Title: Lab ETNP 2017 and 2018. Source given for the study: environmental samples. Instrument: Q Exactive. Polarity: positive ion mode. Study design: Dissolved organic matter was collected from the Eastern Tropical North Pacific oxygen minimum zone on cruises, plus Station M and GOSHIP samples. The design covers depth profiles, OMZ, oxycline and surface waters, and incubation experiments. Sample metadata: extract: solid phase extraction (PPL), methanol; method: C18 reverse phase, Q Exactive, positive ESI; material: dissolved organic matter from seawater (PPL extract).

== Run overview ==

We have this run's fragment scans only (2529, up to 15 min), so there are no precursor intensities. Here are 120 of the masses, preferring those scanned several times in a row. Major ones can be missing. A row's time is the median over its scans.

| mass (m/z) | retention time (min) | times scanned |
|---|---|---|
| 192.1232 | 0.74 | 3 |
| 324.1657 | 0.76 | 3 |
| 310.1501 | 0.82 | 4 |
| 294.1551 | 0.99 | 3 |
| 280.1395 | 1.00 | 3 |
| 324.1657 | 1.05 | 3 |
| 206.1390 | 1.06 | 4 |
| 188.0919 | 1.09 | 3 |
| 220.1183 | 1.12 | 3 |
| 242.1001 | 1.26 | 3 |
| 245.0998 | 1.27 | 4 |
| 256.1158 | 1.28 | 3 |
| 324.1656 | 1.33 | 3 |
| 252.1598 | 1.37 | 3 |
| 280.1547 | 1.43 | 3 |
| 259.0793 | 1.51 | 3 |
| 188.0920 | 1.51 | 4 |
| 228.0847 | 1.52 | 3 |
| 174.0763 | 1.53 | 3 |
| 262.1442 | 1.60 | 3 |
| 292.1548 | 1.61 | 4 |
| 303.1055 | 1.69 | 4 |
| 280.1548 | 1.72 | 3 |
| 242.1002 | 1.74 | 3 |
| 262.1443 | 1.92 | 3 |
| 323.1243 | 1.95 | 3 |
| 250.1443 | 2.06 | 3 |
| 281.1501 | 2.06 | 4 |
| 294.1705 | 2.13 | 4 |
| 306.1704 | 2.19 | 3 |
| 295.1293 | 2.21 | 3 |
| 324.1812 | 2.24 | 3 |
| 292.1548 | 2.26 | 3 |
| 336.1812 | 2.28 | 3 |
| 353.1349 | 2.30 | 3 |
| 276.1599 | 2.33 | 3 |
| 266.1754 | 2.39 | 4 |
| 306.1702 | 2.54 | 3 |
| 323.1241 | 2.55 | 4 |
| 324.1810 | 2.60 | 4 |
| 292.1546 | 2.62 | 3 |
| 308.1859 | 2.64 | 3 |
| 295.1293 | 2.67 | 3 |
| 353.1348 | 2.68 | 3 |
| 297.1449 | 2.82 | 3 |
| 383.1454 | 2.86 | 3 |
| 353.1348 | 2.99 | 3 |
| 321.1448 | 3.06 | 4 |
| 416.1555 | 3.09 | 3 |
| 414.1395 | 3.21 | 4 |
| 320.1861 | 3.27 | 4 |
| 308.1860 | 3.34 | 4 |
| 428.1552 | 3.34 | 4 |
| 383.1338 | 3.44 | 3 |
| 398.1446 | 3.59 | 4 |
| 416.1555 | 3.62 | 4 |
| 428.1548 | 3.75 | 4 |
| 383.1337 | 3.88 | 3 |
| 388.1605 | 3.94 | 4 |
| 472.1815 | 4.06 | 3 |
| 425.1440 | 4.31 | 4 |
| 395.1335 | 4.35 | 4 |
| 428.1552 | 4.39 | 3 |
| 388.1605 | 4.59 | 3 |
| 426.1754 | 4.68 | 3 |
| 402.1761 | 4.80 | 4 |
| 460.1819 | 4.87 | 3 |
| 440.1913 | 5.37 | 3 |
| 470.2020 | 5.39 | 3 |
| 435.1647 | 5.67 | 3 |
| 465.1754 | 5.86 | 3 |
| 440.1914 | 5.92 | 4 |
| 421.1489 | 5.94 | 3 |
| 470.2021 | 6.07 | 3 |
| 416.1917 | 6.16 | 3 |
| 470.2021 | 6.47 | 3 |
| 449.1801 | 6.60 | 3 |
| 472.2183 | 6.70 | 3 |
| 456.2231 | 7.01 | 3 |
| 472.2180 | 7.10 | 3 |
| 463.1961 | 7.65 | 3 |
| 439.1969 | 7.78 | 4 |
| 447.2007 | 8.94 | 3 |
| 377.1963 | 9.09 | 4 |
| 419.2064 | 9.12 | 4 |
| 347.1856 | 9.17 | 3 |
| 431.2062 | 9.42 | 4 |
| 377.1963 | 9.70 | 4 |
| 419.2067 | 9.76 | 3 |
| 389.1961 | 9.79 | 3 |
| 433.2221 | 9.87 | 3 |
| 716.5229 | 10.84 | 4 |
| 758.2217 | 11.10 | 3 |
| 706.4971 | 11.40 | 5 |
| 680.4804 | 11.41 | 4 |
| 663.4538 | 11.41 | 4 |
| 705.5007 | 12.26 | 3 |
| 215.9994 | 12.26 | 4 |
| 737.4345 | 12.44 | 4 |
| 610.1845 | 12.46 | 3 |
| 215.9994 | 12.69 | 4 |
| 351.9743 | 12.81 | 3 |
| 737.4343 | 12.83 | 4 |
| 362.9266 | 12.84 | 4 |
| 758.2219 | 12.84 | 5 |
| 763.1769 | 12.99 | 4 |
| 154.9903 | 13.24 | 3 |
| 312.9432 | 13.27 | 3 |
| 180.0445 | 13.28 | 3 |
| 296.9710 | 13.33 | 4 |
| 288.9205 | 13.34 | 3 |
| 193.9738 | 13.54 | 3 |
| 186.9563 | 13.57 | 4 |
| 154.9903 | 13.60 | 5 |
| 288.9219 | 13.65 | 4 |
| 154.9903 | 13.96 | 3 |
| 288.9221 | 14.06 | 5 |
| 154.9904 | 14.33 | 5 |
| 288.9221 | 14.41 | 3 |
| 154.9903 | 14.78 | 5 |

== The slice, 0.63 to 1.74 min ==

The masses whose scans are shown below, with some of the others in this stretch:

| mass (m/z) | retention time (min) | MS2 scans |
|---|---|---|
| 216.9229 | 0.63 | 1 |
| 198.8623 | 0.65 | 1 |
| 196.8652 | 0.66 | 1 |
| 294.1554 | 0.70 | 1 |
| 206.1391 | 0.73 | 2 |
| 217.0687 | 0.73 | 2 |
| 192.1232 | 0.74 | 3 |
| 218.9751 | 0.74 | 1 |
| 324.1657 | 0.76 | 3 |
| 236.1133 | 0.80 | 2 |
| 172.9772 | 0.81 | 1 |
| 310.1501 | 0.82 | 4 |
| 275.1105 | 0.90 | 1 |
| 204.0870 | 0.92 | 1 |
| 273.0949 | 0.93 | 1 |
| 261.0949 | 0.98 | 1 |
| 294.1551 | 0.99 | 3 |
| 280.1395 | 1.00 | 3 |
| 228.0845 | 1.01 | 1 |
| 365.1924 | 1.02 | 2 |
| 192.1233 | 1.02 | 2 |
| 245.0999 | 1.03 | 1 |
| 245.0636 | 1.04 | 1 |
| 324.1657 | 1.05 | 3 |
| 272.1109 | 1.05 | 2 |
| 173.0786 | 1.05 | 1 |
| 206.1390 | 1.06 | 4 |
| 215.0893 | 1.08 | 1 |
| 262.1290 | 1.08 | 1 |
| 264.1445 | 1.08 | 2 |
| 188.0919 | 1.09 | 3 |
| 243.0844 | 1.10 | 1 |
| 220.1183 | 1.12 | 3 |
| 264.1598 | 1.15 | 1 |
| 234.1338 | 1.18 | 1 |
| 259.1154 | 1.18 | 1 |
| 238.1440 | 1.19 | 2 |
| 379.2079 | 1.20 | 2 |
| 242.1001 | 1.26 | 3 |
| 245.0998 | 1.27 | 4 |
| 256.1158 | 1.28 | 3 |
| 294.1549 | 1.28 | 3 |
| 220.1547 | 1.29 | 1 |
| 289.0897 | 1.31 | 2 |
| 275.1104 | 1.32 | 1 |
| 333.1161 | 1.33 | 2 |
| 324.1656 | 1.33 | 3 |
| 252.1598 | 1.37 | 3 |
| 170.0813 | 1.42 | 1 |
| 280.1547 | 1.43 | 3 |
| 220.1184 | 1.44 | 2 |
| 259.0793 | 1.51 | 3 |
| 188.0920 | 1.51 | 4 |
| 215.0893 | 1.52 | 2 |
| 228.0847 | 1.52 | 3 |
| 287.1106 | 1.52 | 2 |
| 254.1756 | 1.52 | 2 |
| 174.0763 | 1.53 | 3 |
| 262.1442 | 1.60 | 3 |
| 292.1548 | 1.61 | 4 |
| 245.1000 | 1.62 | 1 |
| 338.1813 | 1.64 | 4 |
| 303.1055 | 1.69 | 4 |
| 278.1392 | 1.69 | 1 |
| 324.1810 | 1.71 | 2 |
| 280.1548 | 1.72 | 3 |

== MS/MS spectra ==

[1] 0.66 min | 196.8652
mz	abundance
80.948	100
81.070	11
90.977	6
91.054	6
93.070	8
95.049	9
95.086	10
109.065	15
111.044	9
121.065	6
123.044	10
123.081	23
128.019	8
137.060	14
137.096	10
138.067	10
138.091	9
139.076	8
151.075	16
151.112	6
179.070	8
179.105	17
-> No confident match or formula.

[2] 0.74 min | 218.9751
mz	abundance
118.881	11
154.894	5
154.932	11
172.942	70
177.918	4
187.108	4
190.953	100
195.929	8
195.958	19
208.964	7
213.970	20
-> Reads as inorganic or metal-containing ion. Estimated probability 0.80.

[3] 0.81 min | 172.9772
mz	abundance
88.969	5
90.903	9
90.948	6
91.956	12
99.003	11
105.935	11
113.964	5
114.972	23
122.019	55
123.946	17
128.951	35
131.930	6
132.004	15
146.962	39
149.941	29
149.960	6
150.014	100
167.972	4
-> Reads as inorganic or metal-containing ion. Estimated probability 0.80.

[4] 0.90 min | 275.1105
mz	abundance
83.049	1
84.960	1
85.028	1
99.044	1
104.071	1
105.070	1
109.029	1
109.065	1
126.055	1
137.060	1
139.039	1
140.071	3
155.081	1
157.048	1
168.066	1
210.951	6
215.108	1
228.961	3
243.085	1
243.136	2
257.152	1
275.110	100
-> Precursor loses CH4O to 243.085. Small ions: 168.066 C8H10NO3+, 155.081 C7H11N2O2+, 140.071 C7H10NO2+, 137.060 C8H9O2+, 126.055 C6H8NO2+, 109.065 C7H9O+, 109.029 C6H5O2+, 105.070 C8H9+, 104.071 C4H10NO2+, 99.044 C5H7O2+, 85.028 C4H5O2+, 83.049 C5H7O+.

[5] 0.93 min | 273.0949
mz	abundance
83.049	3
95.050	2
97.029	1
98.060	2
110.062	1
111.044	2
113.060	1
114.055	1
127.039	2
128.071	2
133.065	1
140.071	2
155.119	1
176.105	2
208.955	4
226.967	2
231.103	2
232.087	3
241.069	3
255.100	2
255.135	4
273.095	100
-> Precursor loses CH4O to 241.069. Small ions: 140.071 C7H10NO2+, 128.071 C6H10NO2+, 127.039 C6H7O3+, 114.055 C5H8NO2+, 113.060 C6H9O2+, 111.044 C6H7O2+, 98.060 C5H8NO+, 97.029 C5H5O2+, 95.050 C6H7O+, 83.049 C5H7O+.

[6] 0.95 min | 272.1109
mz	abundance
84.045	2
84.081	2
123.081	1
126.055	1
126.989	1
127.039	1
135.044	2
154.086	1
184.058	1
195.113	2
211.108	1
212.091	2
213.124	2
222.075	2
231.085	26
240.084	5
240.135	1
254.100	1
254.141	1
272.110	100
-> Best ion formula, uncertain: C10H19NNaO6+. This ion alone may not settle the call. Estimated probability 0.74.
Assigned peaks: 272.110 = C10H19NNaO6+ (precursor); 254.100 = C10H17NNaO5+ loss of H2O; 240.084 = C9H15NNaO5+ loss of CH4O; 231.085 = C8H16NaO6+ loss of C2H3N; 212.091 = C10H14NO4+; 184.058 = C6H11NNaO4+ loss of C4H8O2; 154.086 = C8H12NO2+; 135.044 = C8H7O2+; 127.039 = C6H7O3+; 126.055 = C6H8NO2+; 123.081 = C8H11O+; 84.081 = C5H10N+; 84.045 = C4H6NO+

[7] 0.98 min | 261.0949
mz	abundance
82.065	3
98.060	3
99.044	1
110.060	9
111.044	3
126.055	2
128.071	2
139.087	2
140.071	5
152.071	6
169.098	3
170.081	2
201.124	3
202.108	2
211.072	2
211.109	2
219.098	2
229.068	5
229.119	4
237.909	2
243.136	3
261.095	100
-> Best ion formula, uncertain: C9H18NaO7+. This scan alone may not settle the call.

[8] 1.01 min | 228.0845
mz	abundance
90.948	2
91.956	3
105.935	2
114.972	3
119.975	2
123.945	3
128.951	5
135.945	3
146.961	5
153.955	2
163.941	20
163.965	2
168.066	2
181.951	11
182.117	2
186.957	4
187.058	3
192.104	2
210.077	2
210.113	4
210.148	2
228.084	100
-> Best ion formula, uncertain: C8H15NNaO5+. This scan alone may not settle the call.

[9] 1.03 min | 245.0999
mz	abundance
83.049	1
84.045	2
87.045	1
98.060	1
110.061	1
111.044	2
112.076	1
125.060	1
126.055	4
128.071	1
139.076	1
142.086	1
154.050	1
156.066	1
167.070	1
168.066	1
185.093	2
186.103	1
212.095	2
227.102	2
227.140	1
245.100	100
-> Best ion formula, uncertain: C9H18NaO6+. This scan alone may not settle the call.

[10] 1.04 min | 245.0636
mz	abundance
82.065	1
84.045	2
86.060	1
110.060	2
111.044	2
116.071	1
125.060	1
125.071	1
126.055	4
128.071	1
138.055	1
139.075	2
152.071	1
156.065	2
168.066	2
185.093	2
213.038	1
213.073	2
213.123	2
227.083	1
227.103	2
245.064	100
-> Precursor loses CH4O to 213.038. Small ions: 138.055 C7H8NO2+, 126.055 C6H8NO2+, 125.071 C6H9N2O+, 110.060 C6H8NO+, 86.060 C4H8NO+, 84.045 C4H6NO+, 82.065 C5H8N+. Commonly read as 84.045 (glutamate or glutamine fragment), though other structures fit.

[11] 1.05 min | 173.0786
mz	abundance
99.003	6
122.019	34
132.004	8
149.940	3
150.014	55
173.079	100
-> Best ion formula, uncertain: C6H14NaO4+.

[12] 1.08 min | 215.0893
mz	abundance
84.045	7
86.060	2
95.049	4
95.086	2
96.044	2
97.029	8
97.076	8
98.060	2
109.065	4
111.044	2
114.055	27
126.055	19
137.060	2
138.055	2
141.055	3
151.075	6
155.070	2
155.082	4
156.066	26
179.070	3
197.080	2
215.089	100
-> Best ion formula, uncertain: C8H16NaO5+. This scan alone may not settle the call.

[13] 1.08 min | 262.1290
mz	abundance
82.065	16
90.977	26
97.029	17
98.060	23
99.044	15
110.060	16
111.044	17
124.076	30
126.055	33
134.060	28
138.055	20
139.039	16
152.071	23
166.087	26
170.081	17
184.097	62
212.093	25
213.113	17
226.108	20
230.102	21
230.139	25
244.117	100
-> Likely formula C11H19NO6 ([M+H]+, ion C11H20NO6+). Estimated probability 0.71.
Assigned peaks: 230.102 = C10H16NO5+ loss of CH4O; 226.108 = C11H16NO4+ loss of 2 H2O; 212.093 = C10H14NO4+; 184.097 = C9H14NO3+ loss of C2H6O3; 170.081 = C8H12NO3+ loss of C3H8O3; 166.087 = C9H12NO2+; 152.071 = C8H10NO2+; 139.039 = C7H7O3+; 138.055 = C7H8NO2+; 134.060 = C8H8NO+; 126.055 = C6H8NO2+; 124.076 = C7H10NO+; 111.044 = C6H7O2+; 110.060 = C6H8NO+; 99.044 = C5H7O2+; 98.060 = C5H8NO+; 97.029 = C5H5O2+; 82.065 = C5H8N+

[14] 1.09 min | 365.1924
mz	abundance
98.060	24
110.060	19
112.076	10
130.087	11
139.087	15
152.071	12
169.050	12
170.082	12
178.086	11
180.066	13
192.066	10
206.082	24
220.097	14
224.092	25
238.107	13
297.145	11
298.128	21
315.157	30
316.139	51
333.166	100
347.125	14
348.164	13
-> Best ion formula, uncertain: C15H29N2O8+. Estimated probability 0.64.
Assigned peaks: 333.166 = C14H25N2O7+ loss of CH4O; 316.139 = C14H22NO7+; 297.145 = C14H21N2O5+; 238.107 = C12H16NO4+; 220.097 = C12H14NO3+; 192.066 = C10H10NO3+; 180.066 = C9H10NO3+; 178.086 = C10H12NO2+; 170.082 = C8H12NO3+; 169.050 = C8H9O4+; 152.071 = C8H10NO2+; 139.087 = C7H11N2O+; 130.087 = C6H12NO2+; 112.076 = C6H10NO+; 110.060 = C6H8NO+; 98.060 = C5H8NO+

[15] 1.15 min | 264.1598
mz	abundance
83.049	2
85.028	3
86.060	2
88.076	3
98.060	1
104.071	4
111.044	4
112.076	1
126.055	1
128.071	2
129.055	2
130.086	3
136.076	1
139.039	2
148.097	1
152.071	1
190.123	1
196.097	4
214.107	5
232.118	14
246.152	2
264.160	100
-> Composition C15H22NO3+; not identified further. Estimated probability 1.00.
Assigned peaks: 264.160 = C15H22NO3+ (precursor); 196.097 = C10H14NO3+ loss of C5H8; 190.123 = C12H16NO+ loss of C3H6O2; 152.071 = C8H10NO2+; 148.097 = C6H14NO3+; 139.039 = C7H7O3+; 136.076 = C8H10NO+; 130.086 = C6H12NO2+; 129.055 = C6H9O3+; 128.071 = C6H10NO2+; 126.055 = C6H8NO2+; 112.076 = C6H10NO+; 111.044 = C6H7O2+; 104.071 = C4H10NO2+; 98.060 = C5H8NO+; 88.076 = C4H10NO+; 86.060 = C4H8NO+; 85.028 = C4H5O2+; 83.049 = C5H7O+

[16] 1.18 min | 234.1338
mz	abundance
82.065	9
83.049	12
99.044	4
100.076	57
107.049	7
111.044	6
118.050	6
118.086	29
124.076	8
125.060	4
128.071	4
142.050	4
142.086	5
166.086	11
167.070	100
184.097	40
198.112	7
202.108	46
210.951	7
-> Composition C10H20NO5+; not identified further. This scan alone may not settle the call. Estimated probability 0.98.
Assigned peaks: 202.108 = C9H16NO4+ loss of CH4O; 198.112 = C10H16NO3+ loss of 2 H2O; 184.097 = C9H14NO3+; 167.070 = C9H11O3+; 166.086 = C9H12NO2+; 142.086 = C7H12NO2+ loss of C3H8O3; 128.071 = C6H10NO2+; 125.060 = C7H9O2+; 124.076 = C7H10NO+; 118.086 = C5H12NO2+; 118.050 = C4H8NO3+; 111.044 = C6H7O2+; 107.049 = C7H7O+; 100.076 = C5H10NO+; 99.044 = C5H7O2+; 83.049 = C5H7O+; 82.065 = C5H8N+

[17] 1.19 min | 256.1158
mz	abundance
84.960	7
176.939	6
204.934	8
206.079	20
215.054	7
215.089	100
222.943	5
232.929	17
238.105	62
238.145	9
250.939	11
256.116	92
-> Best ion formula, uncertain: C10H19NNaO5+. This scan alone may not settle the call. Estimated probability 0.83.
Assigned peaks: 256.116 = C10H19NNaO5+ (precursor); 238.105 = C10H17NNaO4+ loss of H2O; 215.089 = C8H16NaO5+ loss of C2H3N

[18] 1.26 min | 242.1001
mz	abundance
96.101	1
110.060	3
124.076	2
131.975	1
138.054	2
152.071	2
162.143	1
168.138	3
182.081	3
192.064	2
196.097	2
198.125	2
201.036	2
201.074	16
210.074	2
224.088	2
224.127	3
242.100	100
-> Best ion formula, uncertain: C9H17NNaO5+. This scan alone may not settle the call. Estimated probability 0.75.
Assigned peaks: 242.100 = C9H17NNaO5+ (precursor); 210.074 = C8H13NNaO4+ loss of CH4O; 201.074 = C7H14NaO5+ loss of C2H3N; 182.081 = C9H12NO3+; 152.071 = C8H10NO2+; 138.054 = C7H8NO2+; 124.076 = C7H10NO+; 110.060 = C6H8NO+

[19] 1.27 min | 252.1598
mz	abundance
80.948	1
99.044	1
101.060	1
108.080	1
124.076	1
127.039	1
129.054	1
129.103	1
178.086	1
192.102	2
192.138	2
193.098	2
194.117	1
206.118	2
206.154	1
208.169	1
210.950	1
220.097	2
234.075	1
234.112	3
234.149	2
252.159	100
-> Likely formula C14H21NO3 ([M+H]+, ion C14H22NO3+). Estimated probability 0.73.
Assigned peaks: 252.159 = C14H22NO3+ (precursor); 234.149 = C14H20NO2+ loss of H2O; 208.169 = C13H22NO+ loss of CO2; 206.154 = C13H20NO+ loss of CH2O2; 206.118 = C12H16NO2+ loss of C2H6O; 192.138 = C12H18NO+ loss of C2H4O2; 192.102 = C11H14NO2+ loss of C3H8O; 178.086 = C10H12NO2+ loss of C4H10O; 127.039 = C6H7O3+; 124.076 = C7H10NO+; 108.080 = C7H10N+; 101.060 = C5H9O2+; 99.044 = C5H7O2+

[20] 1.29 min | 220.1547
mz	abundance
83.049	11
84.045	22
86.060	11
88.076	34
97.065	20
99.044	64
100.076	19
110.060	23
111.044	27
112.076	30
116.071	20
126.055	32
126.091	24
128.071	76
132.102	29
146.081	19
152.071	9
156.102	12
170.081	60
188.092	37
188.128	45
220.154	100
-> Likely formula C10H21NO4 ([M+H]+, ion C10H22NO4+). Estimated probability 0.76.
Assigned peaks: 220.154 = C10H22NO4+ (precursor); 188.128 = C9H18NO3+ loss of CH4O; 156.102 = C8H14NO2+; 146.081 = C6H12NO3+ loss of C4H10O; 132.102 = C6H14NO2+ loss of C4H8O2; 126.091 = C7H12NO+; 116.071 = C5H10NO2+; 112.076 = C6H10NO+; 111.044 = C6H7O2+; 110.060 = C6H8NO+; 100.076 = C5H10NO+; 99.044 = C5H7O2+; 97.065 = C6H9O+; 88.076 = C4H10NO+; 86.060 = C4H8NO+; 84.045 = C4H6NO+; 83.049 = C5H7O+

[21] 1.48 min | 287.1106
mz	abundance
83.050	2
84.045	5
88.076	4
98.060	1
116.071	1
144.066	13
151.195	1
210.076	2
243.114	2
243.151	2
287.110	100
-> Best ion formula, uncertain: C11H20NaO7+. This ion alone may not settle the call.

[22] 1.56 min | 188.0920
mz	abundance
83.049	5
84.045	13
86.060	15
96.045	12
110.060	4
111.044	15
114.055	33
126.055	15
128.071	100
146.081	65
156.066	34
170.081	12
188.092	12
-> Composition C8H14NO4+; not identified further. Estimated probability 1.00. Class: Organooxygen compounds.
Assigned peaks: 188.092 = C8H14NO4+ (precursor); 170.081 = C8H12NO3+ loss of H2O; 156.066 = C7H10NO3+ loss of CH4O; 146.081 = C6H12NO3+ loss of C2H2O; 128.071 = C6H10NO2+ loss of C2H4O2; 126.055 = C6H8NO2+ loss of C2H6O2; 114.055 = C5H8NO2+ loss of C3H6O2; 111.044 = C6H7O2+ loss of C2H7NO2; 110.060 = C6H8NO+ loss of C2H6O3; 96.045 = C5H6NO+ loss of C3H8O3; 86.060 = C4H8NO+; 84.045 = C4H6NO+; 83.049 = C5H7O+

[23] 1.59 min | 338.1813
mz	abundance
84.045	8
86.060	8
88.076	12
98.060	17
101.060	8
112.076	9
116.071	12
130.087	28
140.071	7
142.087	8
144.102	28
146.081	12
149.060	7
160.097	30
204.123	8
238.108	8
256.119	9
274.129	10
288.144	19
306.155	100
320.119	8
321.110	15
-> Likely formula C14H27NO8 ([M+H]+, ion C14H28NO8+). Estimated probability 0.91. Class: Organooxygen compounds.
Assigned peaks: 306.155 = C13H24NO7+ loss of CH4O; 288.144 = C13H22NO6+; 274.129 = C12H20NO6+; 256.119 = C12H18NO5+; 238.108 = C12H16NO4+; 204.123 = C9H18NO4+; 160.097 = C7H14NO3+; 149.060 = C9H9O2+; 146.081 = C6H12NO3+; 144.102 = C7H14NO2+; 142.087 = C7H12NO2+; 140.071 = C7H10NO2+; 130.087 = C6H12NO2+; 116.071 = C5H10NO2+; 112.076 = C6H10NO+; 101.060 = C5H9O2+; 98.060 = C5H8NO+; 88.076 = C4H10NO+; 86.060 = C4H8NO+; 84.045 = C4H6NO+

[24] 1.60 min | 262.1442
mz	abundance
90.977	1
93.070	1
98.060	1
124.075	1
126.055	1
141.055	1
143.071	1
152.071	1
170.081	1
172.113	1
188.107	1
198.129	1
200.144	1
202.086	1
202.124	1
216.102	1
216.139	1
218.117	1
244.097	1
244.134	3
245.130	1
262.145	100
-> Composition C15H20NO3+; not identified further. Estimated probability 0.98.
Assigned peaks: 262.145 = C15H20NO3+ (precursor); 244.134 = C15H18NO2+ loss of H2O; 218.117 = C13H16NO2+ loss of C2H4O; 216.139 = C14H18NO+ loss of CH2O2; 216.102 = C13H14NO2+ loss of C2H6O; 202.124 = C13H16NO+ loss of C2H4O2; 202.086 = C12H12NO2+ loss of C3H8O; 200.144 = C14H18N+ loss of CH2O3; 188.107 = C12H14NO+ loss of C3H6O2; 172.113 = C12H14N+ loss of C3H6O3; 170.081 = C8H12NO3+ loss of C7H8; 152.071 = C8H10NO2+; 143.071 = C7H11O3+; 141.055 = C7H9O3+; 126.055 = C6H8NO2+; 124.075 = C7H10NO+; 98.060 = C5H8NO+; 93.070 = C7H9+
Ranked candidates for C15H19NO3 [M+H]+: O=C1CC2C(=CO1)CCN1C(=O)CC3CCCCC321 0.30; CC1=C2CC34OC3(C)CC3NC34C(C)CC2OC1=O 0.09; O=C1C=C2CCN3C(=O)CC4CCCCC43C2CO1 0.06; O=C1CC2=C(CCN3CC=C4CCC(O)CC423)CO1 (in silico) 0.03; none of these 0.52

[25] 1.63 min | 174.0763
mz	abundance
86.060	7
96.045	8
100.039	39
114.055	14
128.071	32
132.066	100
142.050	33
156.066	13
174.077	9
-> Likely formula C7H11NO4 ([M+H]+, ion C7H12NO4+). Estimated probability 0.98.
Assigned peaks: 174.077 = C7H12NO4+ (precursor); 156.066 = C7H10NO3+ loss of H2O; 142.050 = C6H8NO3+ loss of CH4O; 132.066 = C5H10NO3+ loss of C2H2O; 128.071 = C6H10NO2+ loss of CH2O2; 114.055 = C5H8NO2+ loss of C2H4O2; 100.039 = C4H6NO2+ loss of C3H6O2; 96.045 = C5H6NO+ loss of C2H6O3; 86.060 = C4H8NO+ loss of C3H4O3

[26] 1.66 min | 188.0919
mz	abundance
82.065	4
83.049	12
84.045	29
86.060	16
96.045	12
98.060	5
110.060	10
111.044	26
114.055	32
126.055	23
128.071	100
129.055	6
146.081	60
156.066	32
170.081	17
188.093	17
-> Composition C8H14NO4+; not identified further. Estimated probability 1.00. Class: Organooxygen compounds.
Assigned peaks: 188.093 = C8H14NO4+ (precursor); 170.081 = C8H12NO3+ loss of H2O; 156.066 = C7H10NO3+ loss of CH4O; 146.081 = C6H12NO3+ loss of C2H2O; 129.055 = C6H9O3+ loss of C2H5NO; 128.071 = C6H10NO2+ loss of C2H4O2; 126.055 = C6H8NO2+ loss of C2H6O2; 114.055 = C5H8NO2+ loss of C3H6O2; 111.044 = C6H7O2+ loss of C2H7NO2; 110.060 = C6H8NO+ loss of C2H6O3; 98.060 = C5H8NO+ loss of C3H6O3; 96.045 = C5H6NO+ loss of C3H8O3; 86.060 = C4H8NO+; 84.045 = C4H6NO+; 83.049 = C5H7O+; 82.065 = C5H8N+

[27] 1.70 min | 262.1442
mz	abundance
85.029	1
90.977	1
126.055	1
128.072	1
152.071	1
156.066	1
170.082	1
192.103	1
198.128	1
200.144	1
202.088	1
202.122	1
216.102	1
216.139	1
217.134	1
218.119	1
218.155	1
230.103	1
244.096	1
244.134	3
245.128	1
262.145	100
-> Composition C15H20NO3+; not identified further. Estimated probability 0.95.
Assigned peaks: 262.145 = C15H20NO3+ (precursor); 244.134 = C15H18NO2+ loss of H2O; 218.119 = C13H16NO2+ loss of C2H4O; 216.139 = C14H18NO+ loss of CH2O2; 216.102 = C13H14NO2+ loss of C2H6O; 202.122 = C13H16NO+ loss of C2H4O2; 200.144 = C14H18N+ loss of CH2O3; 198.128 = C14H16N+ loss of CH2O2 + H2O; 192.103 = C11H14NO2+ loss of C4H6O; 170.082 = C8H12NO3+ loss of C7H8; 156.066 = C7H10NO3+; 152.071 = C8H10NO2+; 126.055 = C6H8NO2+; 85.029 = C4H5O2+

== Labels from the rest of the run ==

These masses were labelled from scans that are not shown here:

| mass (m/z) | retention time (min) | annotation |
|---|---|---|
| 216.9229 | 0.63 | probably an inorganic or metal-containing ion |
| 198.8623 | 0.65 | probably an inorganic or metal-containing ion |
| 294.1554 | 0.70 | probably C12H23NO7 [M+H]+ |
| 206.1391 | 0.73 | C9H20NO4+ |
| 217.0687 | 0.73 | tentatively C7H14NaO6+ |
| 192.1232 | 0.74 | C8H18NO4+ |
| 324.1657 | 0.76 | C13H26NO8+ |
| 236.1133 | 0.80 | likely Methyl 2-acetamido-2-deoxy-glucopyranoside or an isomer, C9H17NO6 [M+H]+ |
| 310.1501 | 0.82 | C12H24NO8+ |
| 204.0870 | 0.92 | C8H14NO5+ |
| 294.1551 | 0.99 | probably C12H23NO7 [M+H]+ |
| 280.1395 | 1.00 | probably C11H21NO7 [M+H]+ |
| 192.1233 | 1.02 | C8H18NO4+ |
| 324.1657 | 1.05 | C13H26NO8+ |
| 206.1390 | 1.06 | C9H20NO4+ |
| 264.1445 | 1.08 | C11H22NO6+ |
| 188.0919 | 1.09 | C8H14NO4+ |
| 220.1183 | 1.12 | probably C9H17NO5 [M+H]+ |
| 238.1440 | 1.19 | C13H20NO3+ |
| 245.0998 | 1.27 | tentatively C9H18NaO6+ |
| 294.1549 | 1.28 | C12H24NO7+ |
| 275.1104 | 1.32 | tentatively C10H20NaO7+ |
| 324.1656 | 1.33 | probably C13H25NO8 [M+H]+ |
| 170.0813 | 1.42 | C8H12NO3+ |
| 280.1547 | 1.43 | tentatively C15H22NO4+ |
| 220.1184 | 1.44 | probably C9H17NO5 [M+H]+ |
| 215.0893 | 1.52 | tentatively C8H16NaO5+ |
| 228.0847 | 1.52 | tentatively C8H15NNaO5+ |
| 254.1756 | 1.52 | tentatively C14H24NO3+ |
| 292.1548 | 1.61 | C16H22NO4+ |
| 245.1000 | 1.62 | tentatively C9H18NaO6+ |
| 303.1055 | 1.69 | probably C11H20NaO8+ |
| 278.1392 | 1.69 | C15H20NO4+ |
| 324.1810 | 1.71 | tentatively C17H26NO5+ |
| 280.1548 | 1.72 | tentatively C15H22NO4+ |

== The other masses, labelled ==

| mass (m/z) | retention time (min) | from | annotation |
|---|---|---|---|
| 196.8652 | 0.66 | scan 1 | unlabelled |
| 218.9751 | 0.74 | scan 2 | probably an inorganic or metal-containing ion |
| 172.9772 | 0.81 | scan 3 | probably an inorganic or metal-containing ion |
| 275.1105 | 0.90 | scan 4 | unlabelled |
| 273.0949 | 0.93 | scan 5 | unlabelled |
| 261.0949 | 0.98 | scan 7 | tentatively C9H18NaO7+ |
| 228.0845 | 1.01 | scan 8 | tentatively C8H15NNaO5+ |
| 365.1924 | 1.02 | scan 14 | tentatively C15H29N2O8+ |
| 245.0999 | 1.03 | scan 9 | tentatively C9H18NaO6+ |
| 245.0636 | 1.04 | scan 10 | unlabelled |
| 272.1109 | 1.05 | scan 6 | tentatively C10H19NNaO6+ |
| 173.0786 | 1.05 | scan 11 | tentatively C6H14NaO4+ |
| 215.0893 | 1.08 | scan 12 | tentatively C8H16NaO5+ |
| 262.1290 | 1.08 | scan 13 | probably C11H19NO6 [M+H]+ |
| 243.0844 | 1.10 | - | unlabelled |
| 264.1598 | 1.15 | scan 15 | C15H22NO3+ |
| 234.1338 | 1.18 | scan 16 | probably C10H20NO5+ |
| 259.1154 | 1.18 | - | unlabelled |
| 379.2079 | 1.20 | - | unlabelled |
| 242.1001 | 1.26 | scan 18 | tentatively C9H17NNaO5+ |
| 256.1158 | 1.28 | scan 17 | tentatively C10H19NNaO5+ |
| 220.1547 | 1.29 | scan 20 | probably C10H21NO4 [M+H]+ |
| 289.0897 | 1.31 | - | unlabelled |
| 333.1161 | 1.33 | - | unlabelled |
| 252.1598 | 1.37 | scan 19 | probably C14H21NO3 [M+H]+ |
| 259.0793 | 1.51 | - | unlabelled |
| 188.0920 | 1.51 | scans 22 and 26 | C8H14NO4+ |
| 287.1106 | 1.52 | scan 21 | tentatively C11H20NaO7+ |
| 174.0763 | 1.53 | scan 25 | probably C7H11NO4 [M+H]+ |
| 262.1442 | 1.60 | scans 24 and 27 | C15H20NO3+ |
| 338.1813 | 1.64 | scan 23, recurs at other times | probably C14H27NO8 [M+H]+ (perhaps background, or a peak's tail) |